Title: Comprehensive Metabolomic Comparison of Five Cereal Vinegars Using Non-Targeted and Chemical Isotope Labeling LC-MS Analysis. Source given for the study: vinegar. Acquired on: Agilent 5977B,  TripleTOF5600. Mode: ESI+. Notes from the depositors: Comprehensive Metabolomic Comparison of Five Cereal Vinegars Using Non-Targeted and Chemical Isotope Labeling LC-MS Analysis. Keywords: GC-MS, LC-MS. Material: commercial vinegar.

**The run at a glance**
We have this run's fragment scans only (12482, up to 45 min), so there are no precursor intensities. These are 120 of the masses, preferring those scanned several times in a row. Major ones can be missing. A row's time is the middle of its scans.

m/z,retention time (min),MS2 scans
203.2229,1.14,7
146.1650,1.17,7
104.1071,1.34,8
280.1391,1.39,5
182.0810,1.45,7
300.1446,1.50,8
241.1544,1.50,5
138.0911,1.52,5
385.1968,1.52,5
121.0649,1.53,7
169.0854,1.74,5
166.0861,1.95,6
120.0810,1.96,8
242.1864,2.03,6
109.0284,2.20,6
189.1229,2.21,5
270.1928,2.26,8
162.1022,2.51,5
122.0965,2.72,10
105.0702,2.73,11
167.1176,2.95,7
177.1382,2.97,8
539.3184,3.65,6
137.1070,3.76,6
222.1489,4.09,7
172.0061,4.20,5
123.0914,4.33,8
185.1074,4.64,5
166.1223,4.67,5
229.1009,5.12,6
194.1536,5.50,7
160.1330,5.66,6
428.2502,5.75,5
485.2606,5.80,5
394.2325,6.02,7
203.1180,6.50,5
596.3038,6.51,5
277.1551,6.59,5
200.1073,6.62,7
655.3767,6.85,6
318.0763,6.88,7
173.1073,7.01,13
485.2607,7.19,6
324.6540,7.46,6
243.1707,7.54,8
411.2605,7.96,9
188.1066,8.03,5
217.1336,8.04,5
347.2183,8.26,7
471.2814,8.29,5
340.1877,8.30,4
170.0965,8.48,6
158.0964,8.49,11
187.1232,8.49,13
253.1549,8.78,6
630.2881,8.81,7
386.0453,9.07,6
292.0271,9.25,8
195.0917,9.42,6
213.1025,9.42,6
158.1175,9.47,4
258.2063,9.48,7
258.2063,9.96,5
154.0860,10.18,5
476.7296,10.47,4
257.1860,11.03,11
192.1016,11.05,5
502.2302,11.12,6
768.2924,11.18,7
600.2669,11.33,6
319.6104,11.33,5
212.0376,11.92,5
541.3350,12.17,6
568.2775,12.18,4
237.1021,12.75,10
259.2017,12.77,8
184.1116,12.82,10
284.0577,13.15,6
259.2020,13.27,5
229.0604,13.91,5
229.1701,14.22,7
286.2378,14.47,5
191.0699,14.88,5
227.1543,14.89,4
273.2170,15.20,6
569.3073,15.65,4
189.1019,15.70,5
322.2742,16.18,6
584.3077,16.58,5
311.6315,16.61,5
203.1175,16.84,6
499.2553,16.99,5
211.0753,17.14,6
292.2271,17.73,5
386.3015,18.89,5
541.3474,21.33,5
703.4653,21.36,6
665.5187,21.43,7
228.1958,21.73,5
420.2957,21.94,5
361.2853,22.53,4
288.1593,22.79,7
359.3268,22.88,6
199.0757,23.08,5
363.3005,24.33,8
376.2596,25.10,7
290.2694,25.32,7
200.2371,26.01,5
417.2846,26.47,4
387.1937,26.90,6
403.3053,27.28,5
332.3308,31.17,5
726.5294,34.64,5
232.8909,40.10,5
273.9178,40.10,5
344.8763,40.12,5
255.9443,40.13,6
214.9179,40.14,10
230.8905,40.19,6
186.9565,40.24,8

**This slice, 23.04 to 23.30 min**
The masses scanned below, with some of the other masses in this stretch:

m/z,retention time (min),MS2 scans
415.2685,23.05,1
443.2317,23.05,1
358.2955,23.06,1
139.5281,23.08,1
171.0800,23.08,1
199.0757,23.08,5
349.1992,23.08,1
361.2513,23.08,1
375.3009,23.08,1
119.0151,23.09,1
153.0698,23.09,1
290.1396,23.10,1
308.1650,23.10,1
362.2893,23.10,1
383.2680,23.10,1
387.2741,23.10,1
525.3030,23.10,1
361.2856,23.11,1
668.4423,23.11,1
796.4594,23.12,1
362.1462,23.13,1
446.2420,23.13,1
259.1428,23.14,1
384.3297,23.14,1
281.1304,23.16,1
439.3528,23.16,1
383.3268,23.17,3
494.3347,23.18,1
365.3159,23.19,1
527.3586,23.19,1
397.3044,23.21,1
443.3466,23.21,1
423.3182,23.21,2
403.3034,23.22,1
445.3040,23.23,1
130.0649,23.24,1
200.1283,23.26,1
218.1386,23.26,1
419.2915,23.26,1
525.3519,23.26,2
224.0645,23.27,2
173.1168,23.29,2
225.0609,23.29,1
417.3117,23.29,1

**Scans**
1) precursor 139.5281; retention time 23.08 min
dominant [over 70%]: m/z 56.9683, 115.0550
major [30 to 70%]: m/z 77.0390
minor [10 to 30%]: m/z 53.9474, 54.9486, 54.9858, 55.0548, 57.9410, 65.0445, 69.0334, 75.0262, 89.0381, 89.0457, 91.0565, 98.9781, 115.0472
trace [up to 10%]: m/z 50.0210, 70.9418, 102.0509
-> No annotation.

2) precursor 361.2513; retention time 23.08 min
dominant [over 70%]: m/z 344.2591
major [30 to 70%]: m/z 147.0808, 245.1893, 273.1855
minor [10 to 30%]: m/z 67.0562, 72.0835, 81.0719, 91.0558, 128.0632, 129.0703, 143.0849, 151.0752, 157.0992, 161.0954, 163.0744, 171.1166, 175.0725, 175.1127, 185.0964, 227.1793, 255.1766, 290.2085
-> Small ions: 129.0703 C10H9+.

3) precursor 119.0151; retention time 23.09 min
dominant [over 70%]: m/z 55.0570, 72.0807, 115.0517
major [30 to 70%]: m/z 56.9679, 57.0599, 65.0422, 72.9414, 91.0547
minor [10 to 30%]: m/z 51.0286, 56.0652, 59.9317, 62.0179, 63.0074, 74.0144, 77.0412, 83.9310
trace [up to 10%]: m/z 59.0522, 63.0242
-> No confident match or formula.

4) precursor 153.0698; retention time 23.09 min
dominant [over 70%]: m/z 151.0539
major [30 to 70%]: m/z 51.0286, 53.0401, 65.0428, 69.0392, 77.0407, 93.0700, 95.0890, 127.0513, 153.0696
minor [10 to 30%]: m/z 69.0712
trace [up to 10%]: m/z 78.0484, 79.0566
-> Ion formula probably C12H9+.

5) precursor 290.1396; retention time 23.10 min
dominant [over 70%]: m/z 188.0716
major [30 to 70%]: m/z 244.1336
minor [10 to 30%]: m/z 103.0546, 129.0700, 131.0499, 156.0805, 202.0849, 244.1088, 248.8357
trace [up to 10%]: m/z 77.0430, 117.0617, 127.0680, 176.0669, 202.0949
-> C16H20NO4+; most likely C16H19NO4 as [M+H]+. No structure assigned.
Peaks: 244.1336 = C15H18NO2+; 244.1088 = C15H16O3+•; 188.0716 = C11H10NO2+; 156.0805 = C11H10N+; 131.0499 = C9H7O+; 129.0700 = C10H9+; 103.0546 = C8H7+

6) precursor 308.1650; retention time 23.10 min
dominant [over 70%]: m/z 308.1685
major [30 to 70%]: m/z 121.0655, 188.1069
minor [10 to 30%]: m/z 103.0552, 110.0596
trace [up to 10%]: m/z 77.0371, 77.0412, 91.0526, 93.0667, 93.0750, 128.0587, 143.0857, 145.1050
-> Ranked ion formulas (unconfirmed): C20H22NO2+, score 0.89. The first would be C20H21NO2 as [M+H]+. If C20H22NO2+: peaks explained: 188.1069 C12H14NO+, 143.0857 C11H11+, 121.0655 C8H9O+, 110.0596 C6H8NO+, 103.0552 C8H7+.

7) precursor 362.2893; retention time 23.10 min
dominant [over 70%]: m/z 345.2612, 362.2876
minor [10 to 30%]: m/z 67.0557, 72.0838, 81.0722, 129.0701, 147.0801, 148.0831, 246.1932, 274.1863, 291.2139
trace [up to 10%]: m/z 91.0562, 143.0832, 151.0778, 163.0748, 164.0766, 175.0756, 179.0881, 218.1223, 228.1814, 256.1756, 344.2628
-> Ion formula probably C22H37N2O2+. What was isolated is the M+1 isotope of that ion.

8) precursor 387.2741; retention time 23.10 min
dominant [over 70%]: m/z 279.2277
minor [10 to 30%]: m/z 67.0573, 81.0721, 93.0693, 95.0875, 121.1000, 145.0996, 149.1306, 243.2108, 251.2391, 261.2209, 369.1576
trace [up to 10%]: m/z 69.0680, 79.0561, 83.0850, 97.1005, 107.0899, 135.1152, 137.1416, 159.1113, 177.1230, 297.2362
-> Small ions: 97.1005 C7H13+, 83.0850 C6H11+.

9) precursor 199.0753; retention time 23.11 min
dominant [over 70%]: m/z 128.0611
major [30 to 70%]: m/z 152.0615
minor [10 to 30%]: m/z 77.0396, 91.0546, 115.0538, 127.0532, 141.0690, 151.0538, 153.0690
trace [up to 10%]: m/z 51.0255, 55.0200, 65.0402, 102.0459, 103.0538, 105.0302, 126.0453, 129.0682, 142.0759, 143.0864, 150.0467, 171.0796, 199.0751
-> Ion formula C13H11O2+; adduct and structure open. This scan alone may not settle the call.

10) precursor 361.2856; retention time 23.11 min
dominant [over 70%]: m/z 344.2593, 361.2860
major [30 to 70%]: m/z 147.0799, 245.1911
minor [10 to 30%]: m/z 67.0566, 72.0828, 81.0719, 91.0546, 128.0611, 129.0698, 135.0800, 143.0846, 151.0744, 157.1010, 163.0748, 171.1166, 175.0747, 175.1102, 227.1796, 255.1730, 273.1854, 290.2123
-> Ion formula C22H37N2O2+; adduct and structure open.
Peaks: 361.2860 = precursor; 344.2593 = C22H34NO2+; 290.2123 = C18H28NO2+; 273.1854 = C18H25O2+; 245.1911 = C17H25O+; 227.1796 = C17H23+; 175.0747 = C11H11O2+; 171.1166 = C13H15+; 163.0748 = C10H11O2+; 157.1010 = C12H13+; 147.0799 = C10H11O+; 135.0800 = C9H11O+; 129.0698 = C10H9+; 91.0546 = C7H7+

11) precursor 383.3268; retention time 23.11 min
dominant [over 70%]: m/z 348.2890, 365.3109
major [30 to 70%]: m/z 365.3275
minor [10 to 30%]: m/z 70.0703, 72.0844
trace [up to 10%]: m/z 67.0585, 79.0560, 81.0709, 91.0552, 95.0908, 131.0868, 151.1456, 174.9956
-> Ion formula C22H43N2O3+; adduct and structure open. This scan alone may not settle the call.

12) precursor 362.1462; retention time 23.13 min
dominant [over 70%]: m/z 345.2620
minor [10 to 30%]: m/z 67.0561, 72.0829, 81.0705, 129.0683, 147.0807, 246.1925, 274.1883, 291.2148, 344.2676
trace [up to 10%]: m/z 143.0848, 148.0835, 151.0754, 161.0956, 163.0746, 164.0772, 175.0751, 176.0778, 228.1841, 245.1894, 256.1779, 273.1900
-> Small ions: 81.0705 C6H9+.

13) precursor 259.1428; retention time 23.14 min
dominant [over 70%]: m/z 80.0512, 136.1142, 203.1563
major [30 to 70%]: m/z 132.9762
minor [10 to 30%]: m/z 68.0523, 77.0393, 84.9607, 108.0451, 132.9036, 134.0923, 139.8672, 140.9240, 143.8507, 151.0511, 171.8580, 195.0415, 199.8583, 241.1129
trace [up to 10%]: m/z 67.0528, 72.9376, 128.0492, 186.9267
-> Ion formula probably C15H19N2O2+. This scan alone may not settle the call. Some main peaks are unassigned, so the spectrum may be mixed.

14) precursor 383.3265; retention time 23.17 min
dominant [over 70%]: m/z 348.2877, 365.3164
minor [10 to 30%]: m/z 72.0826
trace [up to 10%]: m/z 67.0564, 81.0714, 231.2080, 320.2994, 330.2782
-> C22H43N2O3+; most likely C22H42N2O3 as [M+H]+. No structure assigned. This scan alone may not settle the call.
Peaks: 365.3164 = C22H41N2O2+; 330.2782 = C22H36NO+

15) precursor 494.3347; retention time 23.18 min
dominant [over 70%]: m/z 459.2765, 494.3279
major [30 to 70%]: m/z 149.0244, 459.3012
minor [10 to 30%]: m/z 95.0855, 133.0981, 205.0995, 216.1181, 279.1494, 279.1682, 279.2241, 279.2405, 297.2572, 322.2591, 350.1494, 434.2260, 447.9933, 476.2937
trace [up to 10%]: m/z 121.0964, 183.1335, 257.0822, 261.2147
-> Neutral losses: H2O + NH3 to 459.3012. Small ions: 121.0964 C4H13N2O2+, 95.0855 C7H11+.

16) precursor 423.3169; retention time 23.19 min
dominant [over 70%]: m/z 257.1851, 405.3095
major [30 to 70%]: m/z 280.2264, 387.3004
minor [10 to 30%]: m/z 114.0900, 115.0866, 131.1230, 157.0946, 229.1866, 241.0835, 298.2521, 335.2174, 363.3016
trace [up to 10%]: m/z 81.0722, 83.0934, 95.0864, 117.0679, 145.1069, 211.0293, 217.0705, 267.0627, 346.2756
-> Neutral losses: H2O to 405.3095. Small ions: 115.0866 C5H11N2O+, 95.0864 C7H11+. Ranked ion formulas (unconfirmed): C22H44N2NaO4+, score 0.10.

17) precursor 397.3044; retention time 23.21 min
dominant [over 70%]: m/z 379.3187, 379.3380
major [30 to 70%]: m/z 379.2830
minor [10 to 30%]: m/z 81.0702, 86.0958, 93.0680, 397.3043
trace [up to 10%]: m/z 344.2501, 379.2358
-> Small ions: 86.0958 C5H12N+, 81.0702 C6H9+.

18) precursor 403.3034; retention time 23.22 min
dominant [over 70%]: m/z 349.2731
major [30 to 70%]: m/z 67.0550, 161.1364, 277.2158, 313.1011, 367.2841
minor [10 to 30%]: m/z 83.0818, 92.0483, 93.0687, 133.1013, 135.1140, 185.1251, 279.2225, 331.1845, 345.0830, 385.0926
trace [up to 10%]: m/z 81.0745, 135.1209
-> Neutral losses: 2 H2O to 367.2841, 3 H2O to 349.2731. Small ions: 133.1013 C10H13+, 67.0550 C5H7+.

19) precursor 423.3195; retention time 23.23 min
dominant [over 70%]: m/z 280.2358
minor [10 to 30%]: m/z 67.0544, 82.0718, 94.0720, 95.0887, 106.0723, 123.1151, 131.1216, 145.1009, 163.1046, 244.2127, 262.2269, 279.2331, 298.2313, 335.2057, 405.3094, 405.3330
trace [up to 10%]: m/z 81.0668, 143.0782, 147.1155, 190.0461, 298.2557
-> Neutral losses: H2O to 405.3094. Small ions: 67.0544 C5H7+.

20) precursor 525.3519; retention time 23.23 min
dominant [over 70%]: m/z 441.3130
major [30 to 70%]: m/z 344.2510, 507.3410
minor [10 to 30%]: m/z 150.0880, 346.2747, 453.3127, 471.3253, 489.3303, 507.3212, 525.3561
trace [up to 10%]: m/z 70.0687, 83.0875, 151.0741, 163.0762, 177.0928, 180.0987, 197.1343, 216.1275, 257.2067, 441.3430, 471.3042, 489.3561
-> Neutral losses: H2O to 507.3410, 2 H2O to 489.3303. Ranked ion formulas (unconfirmed): C28H49N2O7+, score 0.86. The first would be C28H48N2O7 as [M+H]+. If C28H49N2O7+: fragment formulas: 507.3410 C28H47N2O6+, 489.3303 C28H45N2O5+, 471.3253 C28H43N2O4+, 453.3127 C28H41N2O3+, 441.3130 C27H41N2O3+, 346.2747 C22H36NO2+, 197.1343 C15H17+, 163.0762 C10H11O2+.

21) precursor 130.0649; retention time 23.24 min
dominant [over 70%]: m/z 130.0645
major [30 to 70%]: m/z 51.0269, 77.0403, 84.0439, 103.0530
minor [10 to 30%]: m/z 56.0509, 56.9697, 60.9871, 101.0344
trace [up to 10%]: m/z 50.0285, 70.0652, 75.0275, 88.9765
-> Ion formula probably C9H8N+. The call may need more than this one scan. Some main peaks are unassigned, so the spectrum may be mixed.

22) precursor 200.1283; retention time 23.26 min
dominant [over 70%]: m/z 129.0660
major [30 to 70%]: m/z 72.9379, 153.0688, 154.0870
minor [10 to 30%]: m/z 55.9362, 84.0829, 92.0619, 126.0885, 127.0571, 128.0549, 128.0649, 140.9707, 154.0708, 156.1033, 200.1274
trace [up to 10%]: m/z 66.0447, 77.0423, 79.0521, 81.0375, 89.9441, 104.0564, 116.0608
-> Ion formula probably C10H18NO3+. Some main peaks are unassigned, so the spectrum may be mixed.

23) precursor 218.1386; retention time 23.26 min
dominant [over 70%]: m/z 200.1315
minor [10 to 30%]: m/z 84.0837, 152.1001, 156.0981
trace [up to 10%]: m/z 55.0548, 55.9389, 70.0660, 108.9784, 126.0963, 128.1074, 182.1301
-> Ion formula probably C10H20NO4+. The call may need more than this one scan.

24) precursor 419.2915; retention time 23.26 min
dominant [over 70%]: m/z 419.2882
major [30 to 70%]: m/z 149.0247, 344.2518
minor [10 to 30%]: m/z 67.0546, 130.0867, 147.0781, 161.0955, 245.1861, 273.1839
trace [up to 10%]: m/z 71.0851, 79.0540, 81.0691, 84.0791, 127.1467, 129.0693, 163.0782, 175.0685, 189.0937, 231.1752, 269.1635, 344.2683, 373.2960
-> Small ions: 79.0540 C6H7+, 71.0851 C5H11+, 67.0546 C5H7+.

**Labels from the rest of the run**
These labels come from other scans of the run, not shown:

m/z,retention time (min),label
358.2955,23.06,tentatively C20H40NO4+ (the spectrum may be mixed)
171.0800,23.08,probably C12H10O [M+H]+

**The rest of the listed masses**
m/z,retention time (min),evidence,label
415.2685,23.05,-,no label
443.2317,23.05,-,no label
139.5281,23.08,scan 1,no label
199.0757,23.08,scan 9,probably C13H11O2+
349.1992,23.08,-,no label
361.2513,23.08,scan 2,no label
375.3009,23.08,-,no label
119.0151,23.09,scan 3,no label
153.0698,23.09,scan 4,tentatively C12H9+
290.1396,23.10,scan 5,probably C16H19NO4 [M+H]+
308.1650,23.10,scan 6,no label
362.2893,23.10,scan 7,perhaps an isotope peak of C22H37N2O2+
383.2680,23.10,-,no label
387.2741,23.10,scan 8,no label
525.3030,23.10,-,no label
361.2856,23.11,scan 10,C22H37N2O2+
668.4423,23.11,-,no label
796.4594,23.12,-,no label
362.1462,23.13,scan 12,no label
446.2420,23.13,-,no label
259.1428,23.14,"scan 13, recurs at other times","tentatively C15H19N2O2+ (the spectrum may be mixed) (perhaps background, or a peak's tail)"
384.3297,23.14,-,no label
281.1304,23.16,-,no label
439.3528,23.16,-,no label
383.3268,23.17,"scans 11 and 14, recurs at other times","probably C22H42N2O3 [M+H]+ (perhaps background, or a peak's tail)"
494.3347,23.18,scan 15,no label
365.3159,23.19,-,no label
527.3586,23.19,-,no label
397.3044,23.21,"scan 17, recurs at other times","no label (perhaps background, or a peak's tail)"
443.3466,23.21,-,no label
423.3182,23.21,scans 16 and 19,no label
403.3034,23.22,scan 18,no label
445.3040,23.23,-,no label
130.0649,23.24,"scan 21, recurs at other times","tentatively C9H8N+ (the spectrum may be mixed) (perhaps background, or a peak's tail)"
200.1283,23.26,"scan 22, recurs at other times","tentatively C10H18NO3+ (the spectrum may be mixed) (perhaps background, or a peak's tail)"
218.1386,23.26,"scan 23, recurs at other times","tentatively C10H20NO4+ (perhaps background, or a peak's tail)"
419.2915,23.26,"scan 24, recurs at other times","no label (perhaps background, or a peak's tail)"
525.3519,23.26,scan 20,no label
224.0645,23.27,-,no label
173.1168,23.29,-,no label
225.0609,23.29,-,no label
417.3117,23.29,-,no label